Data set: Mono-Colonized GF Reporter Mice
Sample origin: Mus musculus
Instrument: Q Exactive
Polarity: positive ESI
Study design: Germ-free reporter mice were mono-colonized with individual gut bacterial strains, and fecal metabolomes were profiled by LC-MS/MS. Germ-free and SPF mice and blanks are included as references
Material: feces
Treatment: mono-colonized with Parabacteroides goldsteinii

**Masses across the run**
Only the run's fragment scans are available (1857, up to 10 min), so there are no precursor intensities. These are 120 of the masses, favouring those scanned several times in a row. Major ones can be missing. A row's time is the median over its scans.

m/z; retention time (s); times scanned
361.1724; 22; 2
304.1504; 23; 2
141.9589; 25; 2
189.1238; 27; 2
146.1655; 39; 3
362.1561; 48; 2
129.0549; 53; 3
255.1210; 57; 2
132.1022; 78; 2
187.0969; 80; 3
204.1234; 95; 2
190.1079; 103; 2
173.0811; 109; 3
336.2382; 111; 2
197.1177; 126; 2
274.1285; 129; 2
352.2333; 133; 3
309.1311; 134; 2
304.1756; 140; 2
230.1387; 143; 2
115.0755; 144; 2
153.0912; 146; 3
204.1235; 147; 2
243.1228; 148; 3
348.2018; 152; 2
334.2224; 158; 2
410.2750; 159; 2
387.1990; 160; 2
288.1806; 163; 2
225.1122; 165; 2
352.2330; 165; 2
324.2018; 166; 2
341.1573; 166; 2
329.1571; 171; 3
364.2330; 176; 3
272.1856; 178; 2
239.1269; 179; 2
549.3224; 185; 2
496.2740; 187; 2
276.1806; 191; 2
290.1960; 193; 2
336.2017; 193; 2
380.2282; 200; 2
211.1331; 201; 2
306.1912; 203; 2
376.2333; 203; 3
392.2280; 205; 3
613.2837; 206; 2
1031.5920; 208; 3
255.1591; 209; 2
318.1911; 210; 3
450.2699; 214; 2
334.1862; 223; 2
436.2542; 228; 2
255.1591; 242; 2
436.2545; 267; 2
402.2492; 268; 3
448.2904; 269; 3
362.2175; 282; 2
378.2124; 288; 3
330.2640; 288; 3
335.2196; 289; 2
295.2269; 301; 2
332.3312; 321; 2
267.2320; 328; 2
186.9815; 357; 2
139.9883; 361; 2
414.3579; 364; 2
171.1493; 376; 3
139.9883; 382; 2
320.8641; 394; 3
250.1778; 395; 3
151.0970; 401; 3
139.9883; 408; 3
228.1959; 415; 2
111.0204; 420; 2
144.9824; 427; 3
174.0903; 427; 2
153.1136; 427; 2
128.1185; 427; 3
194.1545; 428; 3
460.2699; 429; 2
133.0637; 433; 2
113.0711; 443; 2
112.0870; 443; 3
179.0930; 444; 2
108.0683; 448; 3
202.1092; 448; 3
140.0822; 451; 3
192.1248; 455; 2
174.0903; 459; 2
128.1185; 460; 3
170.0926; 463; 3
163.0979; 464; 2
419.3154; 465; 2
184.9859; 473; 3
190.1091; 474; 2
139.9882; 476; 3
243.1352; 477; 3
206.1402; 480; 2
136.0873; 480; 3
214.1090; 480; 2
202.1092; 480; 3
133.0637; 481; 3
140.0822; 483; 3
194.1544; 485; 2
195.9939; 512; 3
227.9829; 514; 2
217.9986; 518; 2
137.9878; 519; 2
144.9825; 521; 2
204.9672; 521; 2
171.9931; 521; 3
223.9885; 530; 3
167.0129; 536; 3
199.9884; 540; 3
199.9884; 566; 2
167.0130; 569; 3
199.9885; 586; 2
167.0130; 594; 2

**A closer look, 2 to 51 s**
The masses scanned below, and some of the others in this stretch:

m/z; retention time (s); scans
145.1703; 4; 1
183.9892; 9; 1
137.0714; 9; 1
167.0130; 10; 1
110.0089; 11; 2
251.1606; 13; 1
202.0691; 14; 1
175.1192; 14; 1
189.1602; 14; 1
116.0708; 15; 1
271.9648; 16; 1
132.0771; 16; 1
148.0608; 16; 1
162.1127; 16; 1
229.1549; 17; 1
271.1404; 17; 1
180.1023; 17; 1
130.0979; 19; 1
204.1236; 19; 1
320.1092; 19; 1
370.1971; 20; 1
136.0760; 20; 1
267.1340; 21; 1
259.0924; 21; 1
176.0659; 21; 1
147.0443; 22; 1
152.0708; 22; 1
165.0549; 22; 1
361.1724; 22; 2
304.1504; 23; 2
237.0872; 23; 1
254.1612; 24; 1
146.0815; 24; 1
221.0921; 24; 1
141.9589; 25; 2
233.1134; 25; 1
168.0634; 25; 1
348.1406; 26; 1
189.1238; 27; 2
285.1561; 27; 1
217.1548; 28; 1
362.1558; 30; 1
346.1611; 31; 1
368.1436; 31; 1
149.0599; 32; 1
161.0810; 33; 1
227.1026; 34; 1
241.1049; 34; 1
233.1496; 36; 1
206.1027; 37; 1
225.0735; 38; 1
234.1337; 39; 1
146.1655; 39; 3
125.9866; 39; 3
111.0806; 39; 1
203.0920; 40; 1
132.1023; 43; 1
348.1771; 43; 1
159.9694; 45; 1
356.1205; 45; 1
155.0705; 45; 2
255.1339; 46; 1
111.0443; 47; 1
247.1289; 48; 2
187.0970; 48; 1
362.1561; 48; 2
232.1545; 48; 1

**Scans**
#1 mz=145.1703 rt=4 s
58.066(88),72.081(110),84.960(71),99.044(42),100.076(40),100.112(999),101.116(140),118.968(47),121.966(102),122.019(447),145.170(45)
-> C8H21N2+; most likely C8H20N2 as [M+H]+. No structure assigned. Likely class: Organonitrogen compounds.
Peak formulas, by exact mass:
- 58.066 C3H8N+ (loss of C5H13N)
- 72.081 C4H10N+ (loss of C4H11N)
- 100.112 C6H14N+ (loss of C2H7N)
- 145.170 C8H21N2+ (precursor)

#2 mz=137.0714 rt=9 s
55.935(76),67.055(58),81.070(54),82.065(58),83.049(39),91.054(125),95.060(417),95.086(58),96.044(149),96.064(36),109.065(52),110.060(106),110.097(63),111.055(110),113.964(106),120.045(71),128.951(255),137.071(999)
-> Composition C7H9N2O+; not identified further.
Peak formulas, by exact mass:
- 67.055 C5H7+ (loss of C2H2N2O)
- 81.070 C6H9+ (loss of CN2O)
- 82.065 C5H8N+ (loss of C2HNO)
- 83.049 C5H7O+ (loss of C2H2N2)
- 95.060 C5H7N2+ (loss of C2H2O)
- 96.044 C5H6NO+ (loss of C2H3N)
- 110.060 C6H8NO+ (loss of HCN)
- 111.055 C5H7N2O+ (loss of C2H2)
- 120.045 C7H6NO+ (loss of NH3)
- 137.071 C7H9N2O+ (precursor)

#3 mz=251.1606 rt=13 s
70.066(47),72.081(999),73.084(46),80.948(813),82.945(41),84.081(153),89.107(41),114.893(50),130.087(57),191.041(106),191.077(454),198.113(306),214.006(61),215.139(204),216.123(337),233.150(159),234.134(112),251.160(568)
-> C10H23N2O5+; most likely C10H22N2O5 as [M+H]+. No structure assigned. Likely class: Organooxygen compounds.
Peak formulas, by exact mass:
- 70.066 C4H8N+
- 72.081 C4H10N+
- 84.081 C5H10N+
- 89.107 C4H13N2+
- 130.087 C6H12NO2+
- 198.113 C10H16NO3+ (loss of 2 H2O + NH3)
- 215.139 C10H19N2O3+ (loss of 2 H2O)
- 216.123 C10H18NO4+ (loss of H2O + NH3)
- 233.150 C10H21N2O4+ (loss of H2O)
- 234.134 C10H20NO5+ (loss of NH3)
- 251.160 C10H23N2O5+ (precursor)

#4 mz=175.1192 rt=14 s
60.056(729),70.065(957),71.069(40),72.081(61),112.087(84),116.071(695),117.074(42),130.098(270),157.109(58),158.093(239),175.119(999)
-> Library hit: Arginine; C6H14N4O2; [M+H]+; N=C(N)NCCCC(N)C(=O)O. Compound class: Organic acids and derivatives / Carboxylic acids and derivatives.
Peak formulas, by exact mass:
- 70.065 C4H8N+
- 72.081 C4H10N+
- 112.087 C5H10N3+ (loss of CH5NO2)
- 116.071 C5H10NO2+ (*CCCC(N)C(=O)O)
- 130.098 C5H12N3O+ (loss of CH3NO)
- 157.109 C6H13N4O+ (loss of H2O)
- 158.093 C6H12N3O2+ (loss of NH3)
- 175.119 C6H15N4O2+ (precursor)

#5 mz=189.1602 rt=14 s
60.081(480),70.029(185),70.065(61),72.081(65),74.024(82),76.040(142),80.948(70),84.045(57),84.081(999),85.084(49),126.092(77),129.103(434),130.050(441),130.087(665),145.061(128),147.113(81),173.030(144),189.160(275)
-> Composition C9H21N2O2+; not identified further.
Peak formulas, by exact mass:
- 60.081 C3H10N+
- 70.029 C3H4NO+
- 70.065 C4H8N+
- 72.081 C4H10N+
- 74.024 C2H4NO2+
- 76.040 C2H6NO2+
- 84.045 C4H6NO+
- 84.081 C5H10N+
- 126.092 C7H12NO+
- 129.103 C6H13N2O+ (loss of C3H8O)
- 130.087 C6H12NO2+ (loss of C3H9N)
- 147.113 C6H15N2O2+ (loss of C3H6)
- 189.160 C9H21N2O2+ (precursor)

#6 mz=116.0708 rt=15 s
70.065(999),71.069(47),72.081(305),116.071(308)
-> C5H10NO2+; most likely C5H9NO2 as [M+H]+. No structure assigned. Likely class: Carboxylic acids and derivatives.
Candidates for C5H9NO2 [M+H]+, with the chance of each:
- Proline, O=C(O)C1CCCN1 33%
- 2-imino-3-methylbutanoic acid, CC(C)C(=N)C(=O)O 4%
- 2-(prop-1-enylamino)acetic acid, CC=CNCC(=O)O 3%
- other 60%
Peak formulas, by exact mass:
- 70.065 C4H8N+ (loss of CH2O2)
- 72.081 C4H10N+ (loss of CO2)
- 116.071 C5H10NO2+ (precursor)

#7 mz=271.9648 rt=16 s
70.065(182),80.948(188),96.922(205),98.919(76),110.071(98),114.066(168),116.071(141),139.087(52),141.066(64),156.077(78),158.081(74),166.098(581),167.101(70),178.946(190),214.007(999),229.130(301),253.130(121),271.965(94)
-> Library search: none. No confident formula. Low-mass fragments fit 70.065 C4H8N+.

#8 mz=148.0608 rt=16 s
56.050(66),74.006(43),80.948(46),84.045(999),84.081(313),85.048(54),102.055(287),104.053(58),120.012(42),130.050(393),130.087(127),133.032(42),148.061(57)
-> glutamic acid, NC(CCC(=O)O)C(=O)O; C5H9NO4, [M+H]+. No standard was run. Likely class: Carboxylic acids and derivatives.
Candidates for C5H9NO4 [M+H]+, with the chance of each:
- glutamic acid, NC(CCC(=O)O)C(=O)O 99%
- other 1%
Peak formulas, by exact mass:
- 56.050 C3H6N+ (loss of C2H4O4)
- 84.045 C4H6NO+ (loss of CH2O2 + H2O)
- 102.055 C4H8NO2+ (loss of CH2O2)
- 130.050 C5H8NO3+ (loss of H2O)
- 148.061 C5H10NO4+ (precursor)

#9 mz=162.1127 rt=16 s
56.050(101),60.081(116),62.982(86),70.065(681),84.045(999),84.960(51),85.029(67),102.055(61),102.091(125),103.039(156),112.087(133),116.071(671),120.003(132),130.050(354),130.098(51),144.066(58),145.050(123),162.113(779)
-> Composition C7H16NO3+; not identified further. Likely class: Organonitrogen compounds.
Peak formulas, by exact mass:
- 56.050 C3H6N+
- 60.081 C3H10N+
- 70.065 C4H8N+ (loss of C3H8O3)
- 84.045 C4H6NO+
- 85.029 C4H5O2+
- 102.055 C4H8NO2+ (loss of C3H8O)
- 102.091 C5H12NO+ (loss of C2H4O2)
- 103.039 C4H7O3+ (loss of C3H9N)
- 116.071 C5H10NO2+ (loss of C2H6O)
- 162.113 C7H16NO3+ (precursor)

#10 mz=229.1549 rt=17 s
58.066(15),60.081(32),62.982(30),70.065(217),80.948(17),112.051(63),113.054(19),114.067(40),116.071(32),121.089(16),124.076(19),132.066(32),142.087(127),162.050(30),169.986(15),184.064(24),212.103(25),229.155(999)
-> Composition C11H21N2O3+; not identified further.
Candidates for C11H20N2O3 [M]+, with the chance of each:
- Tmap, CC(C(=O)N1CCCC1C(=O)[O-])[N+](C)(C)C 11%
- other 89%
Peak formulas, by exact mass:
- 58.066 C3H8N+
- 60.081 C3H10N+
- 70.065 C4H8N+
- 116.071 C5H10NO2+
- 124.076 C7H10NO+
- 132.066 C5H10NO3+ (loss of C6H11N)
- 142.087 C7H12NO2+ (loss of C4H9NO)
- 229.155 C11H21N2O3+ (precursor)

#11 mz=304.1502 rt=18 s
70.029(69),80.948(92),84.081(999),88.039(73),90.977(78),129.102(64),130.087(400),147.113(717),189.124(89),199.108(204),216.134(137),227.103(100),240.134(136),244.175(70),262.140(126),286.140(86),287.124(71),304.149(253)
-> C12H22N3O6+; most likely C12H21N3O6 as [M+H]+. No structure assigned. Likely class: Carboxylic acids and derivatives.
Peak formulas, by exact mass:
- 70.029 C3H4NO+
- 84.081 C5H10N+
- 88.039 C3H6NO2+
- 129.102 C6H13N2O+
- 130.087 C6H12NO2+
- 147.113 C6H15N2O2+
- 189.124 C8H17N2O3+
- 199.108 C9H15N2O3+
- 216.134 C9H18N3O3+ (loss of C3H4O3)
- 227.103 C10H15N2O4+ (loss of C2H7NO2)
- 240.134 C11H18N3O3+ (loss of CH2O2 + H2O)
- 262.140 C10H20N3O5+ (loss of C2H2O)
- 286.140 C12H20N3O5+ (loss of H2O)
- 287.124 C12H19N2O6+ (loss of NH3)
- 304.149 C12H22N3O6+ (precursor)

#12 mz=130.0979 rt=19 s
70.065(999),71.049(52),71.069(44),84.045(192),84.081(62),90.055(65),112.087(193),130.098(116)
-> C5H12N3O+; most likely C5H11N3O as [M+H]+. No structure assigned.
Candidates for C5H11N3O [M+H]+, with the chance of each:
- 4-guanidinobutanal, N=C(N)NCCCC=O 30%
- 2-hydroxypyrrolidine-1-carboximidamide, N=C(N)N1CCCC1O 15%
- other 55%
Peak formulas, by exact mass:
- 70.065 C4H8N+ (loss of CH4N2O)
- 71.049 C4H7O+ (loss of CH5N3)
- 84.045 C4H6NO+ (loss of CH6N2)
- 112.087 C5H10N3+ (loss of H2O)
- 130.098 C5H12N3O+ (precursor)

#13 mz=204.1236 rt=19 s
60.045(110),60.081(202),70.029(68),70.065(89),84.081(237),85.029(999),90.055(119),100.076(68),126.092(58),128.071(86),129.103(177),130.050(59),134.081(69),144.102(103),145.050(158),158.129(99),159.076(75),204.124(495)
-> Composition C9H18NO4+; not identified further.
Peak formulas, by exact mass:
- 60.045 C2H6NO+
- 60.081 C3H10N+
- 70.029 C3H4NO+
- 70.065 C4H8N+
- 84.081 C5H10N+
- 85.029 C4H5O2+
- 90.055 C3H8NO2+
- 100.076 C5H10NO+
- 126.092 C7H12NO+ (loss of C2H6O3)
- 128.071 C6H10NO2+ (loss of C3H8O2)
- 130.050 C5H8NO3+ (loss of C4H10O)
- 134.081 C5H12NO3+ (loss of C4H6O)
- 144.102 C7H14NO2+ (loss of C2H4O2)
- 145.050 C6H9O4+ (loss of C3H9N)
- 204.124 C9H18NO4+ (precursor)

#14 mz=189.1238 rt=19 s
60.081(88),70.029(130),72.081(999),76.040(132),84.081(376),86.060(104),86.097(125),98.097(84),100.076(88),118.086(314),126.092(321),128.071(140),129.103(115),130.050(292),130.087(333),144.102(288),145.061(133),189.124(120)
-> C8H17N2O3+; most likely C8H16N2O3 as [M+H]+. No structure assigned. Likely class: Carboxylic acids and derivatives.
Candidates for C8H16N2O3 [M+H]+, with the chance of each:
- N-alpha-acetyllysine, CC(=O)NC(CCCCN)C(=O)O 9%
- CC(C)NC(=O)CCC(N)C(=O)O 3%
- other 88%
Peak formulas, by exact mass:
- 60.081 C3H10N+
- 70.029 C3H4NO+
- 72.081 C4H10N+
- 76.040 C2H6NO2+
- 84.081 C5H10N+
- 86.060 C4H8NO+
- 86.097 C5H12N+
- 98.097 C6H12N+ (loss of C2H5NO3)
- 100.076 C5H10NO+ (loss of C3H7NO2)
- 118.086 C5H12NO2+ (loss of C3H5NO)
- 126.092 C7H12NO+ (loss of CH5NO2)
- 128.071 C6H10NO2+ (loss of C2H7NO)
- 129.103 C6H13N2O+ (loss of C2H4O2)
- 130.050 C5H8NO3+ (loss of C3H9N)
- 130.087 C6H12NO2+ (loss of C2H5NO)
- 144.102 C7H14NO2+ (loss of CH3NO)
- 145.061 C5H9N2O3+ (loss of C3H8)
- 189.124 C8H17N2O3+ (precursor)

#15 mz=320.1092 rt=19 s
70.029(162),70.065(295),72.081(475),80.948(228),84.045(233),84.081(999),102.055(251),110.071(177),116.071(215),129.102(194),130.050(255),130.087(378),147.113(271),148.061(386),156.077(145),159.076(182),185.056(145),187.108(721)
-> C11H18N3O8+; most likely C11H17N3O8 as [M+H]+. No structure assigned.
Candidates for C11H17N3O8 [M+H]+, with the chance of each:
- Asp-Gly-Glu, NC(CC(=O)O)C(=O)NCC(=O)NC(CCC(=O)O)C(=O)O 31%
- Gly-Asp-Glu, NCC(=O)NC(CC(=O)O)C(=O)NC(CCC(=O)O)C(=O)O 3%
- other 66%
Peak formulas, by exact mass:
- 70.029 C3H4NO+
- 70.065 C4H8N+
- 72.081 C4H10N+
- 84.045 C4H6NO+
- 84.081 C5H10N+
- 102.055 C4H8NO2+
- 110.071 C5H8N3+
- 116.071 C5H10NO2+
- 129.102 C6H13N2O+
- 130.050 C5H8NO3+
- 130.087 C6H12NO2+
- 147.113 C6H15N2O2+
- 148.061 C5H10NO4+
- 156.077 C6H10N3O2+
- 159.076 C6H11N2O3+
- 185.056 C7H9N2O4+
- 187.108 C8H15N2O3+

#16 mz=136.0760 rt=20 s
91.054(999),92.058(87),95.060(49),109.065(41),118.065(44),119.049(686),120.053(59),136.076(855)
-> Composition C8H10NO+; not identified further.
Peak formulas, by exact mass:
- 91.054 C7H7+ (loss of CH3NO)
- 109.065 C7H9O+ (loss of HCN)
- 118.065 C8H8N+ (loss of H2O)
- 119.049 C8H7O+ (loss of NH3)
- 136.076 C8H10NO+ (precursor)

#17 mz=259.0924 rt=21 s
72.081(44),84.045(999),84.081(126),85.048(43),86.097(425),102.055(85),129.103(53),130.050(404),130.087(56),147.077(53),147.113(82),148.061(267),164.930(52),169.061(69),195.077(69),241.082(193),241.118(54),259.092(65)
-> Composition C10H15N2O6+; not identified further. Likely class: Carboxylic acids and derivatives.
Candidates, with the chance of each:
- PyroGlu-Glu, O=C(O)CCC(NC(=O)C1CCC(=O)N1)C(=O)O as [M+H]+ 16%
- Glu-glu, NC(CCC(=O)O)C(=O)NC(CCC(=O)O)C(=O)O as [M+H-H2O]+ 5%
- other 79%
Peak formulas, by exact mass:
- 72.081 C4H10N+
- 84.045 C4H6NO+
- 84.081 C5H10N+
- 86.097 C5H12N+
- 102.055 C4H8NO2+
- 129.103 C6H13N2O+
- 130.050 C5H8NO3+
- 130.087 C6H12NO2+
- 147.077 C5H11N2O3+
- 148.061 C5H10NO4+
- 169.061 C7H9N2O3+ (loss of C3H6O3)
- 195.077 C9H11N2O3+ (loss of CH2O2 + H2O)
- 241.082 C10H13N2O5+ (loss of H2O)
- 259.092 C10H15N2O6+ (precursor)

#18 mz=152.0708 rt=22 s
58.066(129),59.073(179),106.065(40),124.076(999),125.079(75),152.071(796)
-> C8H10NO2+; most likely C8H9NO2 as [M+H]+. No structure assigned. Likely class: Pyridines and derivatives.
Peak formulas, by exact mass:
- 106.065 C7H8N+ (loss of CH2O2)
- 124.076 C7H10NO+ (loss of CO)
- 152.071 C8H10NO2+ (precursor)

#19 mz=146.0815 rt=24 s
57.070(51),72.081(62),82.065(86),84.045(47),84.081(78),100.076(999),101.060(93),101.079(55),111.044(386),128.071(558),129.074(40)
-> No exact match. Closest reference: adipic acid, O=C(O)CCCCC(=O)O ([M+H]+ 147.0652), shifted by -0.9840 (+HN -O). (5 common, 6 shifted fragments) So [M+H]+ of C6H11NO3. Likely change: O replaced by NH (such as acid to amide). The scaffold is a hypothesis.
Peak formulas, by exact mass:
- 72.081 C4H10N+ (loss of C2H2O3)
- 82.065 C5H8N+ (loss of CH2O2 + H2O)
- 84.045 C4H6NO+ (loss of C2H6O2)
- 100.076 C5H10NO+ (loss of CH2O2)
- 101.060 C5H9O2+ (loss of CH3NO)
- 111.044 C6H7O2+ (loss of H2O + NH3)
- 128.071 C6H10NO2+ (loss of H2O)

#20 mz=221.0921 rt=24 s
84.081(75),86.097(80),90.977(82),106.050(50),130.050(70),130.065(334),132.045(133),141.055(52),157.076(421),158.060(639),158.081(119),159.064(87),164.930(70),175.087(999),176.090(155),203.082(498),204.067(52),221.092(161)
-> C11H13N2O3+; most likely C11H12N2O3 as [M+H]+. No structure assigned.
Candidates for C11H12N2O3 [M+H]+, with the chance of each:
- Oxindolylalanine, NC(CC1C(=O)Nc2ccccc21)C(=O)O 38%
- 2-amino-3-(3-hydroxyindol-3-yl)propanoic acid, NC(CC1(O)C=Nc2ccccc21)C(=O)O 6%
- O=CC1CC2(O)c3ccccc3NC2(O)N1 4%
- other 52%
Peak formulas, by exact mass:
- 84.081 C5H10N+
- 106.050 C3H8NO3+
- 130.050 C5H8NO3+ (loss of C6H5N)
- 130.065 C9H8N+ (loss of C2H5NO3)
- 132.045 C8H6NO+ (loss of C3H7NO2)
- 141.055 C7H9O3+ (loss of C4H4N2)
- 157.076 C10H9N2+ (loss of CH2O2 + H2O)
- 158.060 C10H8NO+ (loss of CH5NO2)
- 175.087 C10H11N2O+ (loss of CH2O2)
- 203.082 C11H11N2O2+ (loss of H2O)
- 204.067 C11H10NO3+ (loss of NH3)
- 221.092 C11H13N2O3+ (precursor)

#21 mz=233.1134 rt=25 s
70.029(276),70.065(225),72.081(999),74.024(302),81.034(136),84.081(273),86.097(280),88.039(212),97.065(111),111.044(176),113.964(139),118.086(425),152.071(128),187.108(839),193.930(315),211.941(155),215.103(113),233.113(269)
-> Composition C9H17N2O5+; not identified further.
Peak formulas, by exact mass:
- 70.029 C3H4NO+
- 70.065 C4H8N+
- 72.081 C4H10N+
- 74.024 C2H4NO2+
- 81.034 C5H5O+
- 84.081 C5H10N+
- 86.097 C5H12N+
- 88.039 C3H6NO2+
- 97.065 C6H9O+
- 111.044 C6H7O2+
- 118.086 C5H12NO2+
- 152.071 C8H10NO2+
- 187.108 C8H15N2O3+ (loss of CH2O2)
- 215.103 C9H15N2O4+ (loss of H2O)
- 233.113 C9H17N2O5+ (precursor)

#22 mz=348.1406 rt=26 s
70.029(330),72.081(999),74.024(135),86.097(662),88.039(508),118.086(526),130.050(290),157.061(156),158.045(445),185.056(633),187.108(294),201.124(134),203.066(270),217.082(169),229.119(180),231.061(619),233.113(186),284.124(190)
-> C13H22N3O8+; most likely C13H21N3O8 as [M+H]+. No structure assigned.
Candidates for C13H21N3O8 [M+H]+, with the chance of each:
- Asp-Asp-Val, CC(C)C(NC(=O)C(CC(=O)O)NC(=O)C(N)CC(=O)O)C(=O)O 47%
- other 53%
Peak formulas, by exact mass:
- 70.029 C3H4NO+
- 72.081 C4H10N+
- 74.024 C2H4NO2+
- 86.097 C5H12N+
- 88.039 C3H6NO2+
- 118.086 C5H12NO2+
- 130.050 C5H8NO3+
- 157.061 C6H9N2O3+
- 158.045 C6H8NO4+
- 185.056 C7H9N2O4+
- 187.108 C8H15N2O3+
- 201.124 C9H17N2O3+
- 203.066 C7H11N2O5+
- 217.082 C8H13N2O5+
- 229.119 C10H17N2O4+
- 231.061 C8H11N2O6+
- 233.113 C9H17N2O5+
- 284.124 C12H18N3O5+ (loss of CH2O2 + H2O)

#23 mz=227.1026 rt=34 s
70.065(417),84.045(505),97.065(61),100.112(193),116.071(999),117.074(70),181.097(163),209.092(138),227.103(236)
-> C10H15N2O4+; most likely C10H14N2O4 as [M+H]+. No structure assigned. Likely class: Carboxylic acids and derivatives.
Peak formulas, by exact mass:
- 70.065 C4H8N+
- 84.045 C4H6NO+
- 97.065 C6H9O+
- 116.071 C5H10NO2+
- 181.097 C9H13N2O2+ (loss of CH2O2)
- 209.092 C10H13N2O3+ (loss of H2O)
- 227.103 C10H15N2O4+ (precursor)

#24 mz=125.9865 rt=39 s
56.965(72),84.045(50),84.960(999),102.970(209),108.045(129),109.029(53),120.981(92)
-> Reads as calcium adduct ion (CaC3H4NO2+).

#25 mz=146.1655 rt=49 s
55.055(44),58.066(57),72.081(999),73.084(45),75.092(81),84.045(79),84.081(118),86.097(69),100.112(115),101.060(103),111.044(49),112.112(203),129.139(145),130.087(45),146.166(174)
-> Likely spermidine, NCCCCNCCCN (C7H19N3, [M+H]+). Likely class: Organonitrogen compounds.
Candidates for C7H19N3 [M+H]+, with the chance of each:
- spermidine, NCCCCNCCCN 89%
- other 11%
Peak formulas, by exact mass:
- 55.055 C4H7+
- 58.066 C3H8N+ (loss of C4H12N2)
- 72.081 C4H10N+ (*CCCCN)
- 75.092 C3H11N2+ (loss of C4H9N)
- 86.097 C5H12N+ (loss of C2H8N2)
- 100.112 C6H14N+ (loss of CH6N2)
- 129.139 C7H17N2+ (loss of NH3)
- 146.166 C7H20N3+ (precursor)

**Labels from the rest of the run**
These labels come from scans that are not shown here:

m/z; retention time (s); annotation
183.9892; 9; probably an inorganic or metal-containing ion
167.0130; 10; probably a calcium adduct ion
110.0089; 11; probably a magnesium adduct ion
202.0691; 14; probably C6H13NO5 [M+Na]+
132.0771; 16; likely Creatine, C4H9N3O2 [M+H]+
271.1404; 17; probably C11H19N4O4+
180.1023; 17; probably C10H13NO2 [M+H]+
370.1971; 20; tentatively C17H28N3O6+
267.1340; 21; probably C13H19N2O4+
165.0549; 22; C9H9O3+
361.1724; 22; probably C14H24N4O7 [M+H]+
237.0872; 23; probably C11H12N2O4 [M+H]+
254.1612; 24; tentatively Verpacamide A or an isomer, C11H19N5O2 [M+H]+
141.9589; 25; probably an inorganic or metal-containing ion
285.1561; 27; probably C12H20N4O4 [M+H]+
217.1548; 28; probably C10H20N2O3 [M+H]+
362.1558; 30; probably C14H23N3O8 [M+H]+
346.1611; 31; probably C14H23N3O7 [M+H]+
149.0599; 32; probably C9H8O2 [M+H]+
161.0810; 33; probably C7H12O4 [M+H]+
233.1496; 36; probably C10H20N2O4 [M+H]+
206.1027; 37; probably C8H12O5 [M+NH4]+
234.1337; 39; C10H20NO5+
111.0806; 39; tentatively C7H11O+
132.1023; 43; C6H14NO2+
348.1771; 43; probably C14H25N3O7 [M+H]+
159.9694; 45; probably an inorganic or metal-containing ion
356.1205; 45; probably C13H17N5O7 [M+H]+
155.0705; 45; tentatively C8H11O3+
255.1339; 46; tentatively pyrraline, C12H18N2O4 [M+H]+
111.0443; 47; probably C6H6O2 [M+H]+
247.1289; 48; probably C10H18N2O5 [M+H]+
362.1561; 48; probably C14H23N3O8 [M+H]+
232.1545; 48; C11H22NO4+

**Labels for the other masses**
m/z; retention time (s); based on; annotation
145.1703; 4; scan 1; probably C8H20N2 [M+H]+
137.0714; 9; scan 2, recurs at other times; C7H9N2O+ (perhaps background, or a peak's tail)
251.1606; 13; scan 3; probably C10H22N2O5 [M+H]+
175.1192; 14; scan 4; putatively Arginine, C6H14N4O2 [M+H]+
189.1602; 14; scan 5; C9H21N2O2+
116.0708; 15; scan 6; probably C5H9NO2 [M+H]+
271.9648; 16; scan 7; unassigned
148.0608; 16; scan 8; glutamic acid, C5H9NO4 [M+H]+
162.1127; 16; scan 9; C7H16NO3+
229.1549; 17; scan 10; C11H21N2O3+
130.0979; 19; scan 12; probably C5H11N3O [M+H]+
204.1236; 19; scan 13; C9H18NO4+
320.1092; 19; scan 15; probably C11H17N3O8 [M+H]+
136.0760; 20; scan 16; C8H10NO+
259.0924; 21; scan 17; C10H15N2O6+
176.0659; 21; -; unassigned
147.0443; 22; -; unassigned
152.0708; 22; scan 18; probably C8H9NO2 [M+H]+
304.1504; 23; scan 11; probably C12H21N3O6 [M+H]+
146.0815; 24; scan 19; probably C6H11NO3 [M+H]+
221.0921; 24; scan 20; probably C11H12N2O3 [M+H]+
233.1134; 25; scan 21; C9H17N2O5+
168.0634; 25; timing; probably [M+Na]+ of the molecule that gives 146.0815 (C6H11NO3)
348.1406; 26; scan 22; probably C13H21N3O8 [M+H]+
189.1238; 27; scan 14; probably C8H16N2O3 [M+H]+
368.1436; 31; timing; probably [M+Na]+ of the molecule that gives 346.1611 (C14H23N3O7)
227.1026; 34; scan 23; probably C10H14N2O4 [M+H]+
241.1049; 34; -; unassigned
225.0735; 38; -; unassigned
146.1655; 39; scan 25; likely spermidine, C7H19N3 [M+H]+
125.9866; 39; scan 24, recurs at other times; probably a calcium adduct ion (perhaps background, or a peak's tail)
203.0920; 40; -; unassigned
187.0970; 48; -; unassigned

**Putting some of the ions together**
- At 24 s, 2 masses probably come from one molecule, C6H11NO3: 146.0815 [M+H]+ and 168.0634 [M+Na]+.
- At 31 s, 2 masses probably come from one molecule, C14H23N3O7: 346.1611 [M+H]+ and 368.1436 [M+Na]+.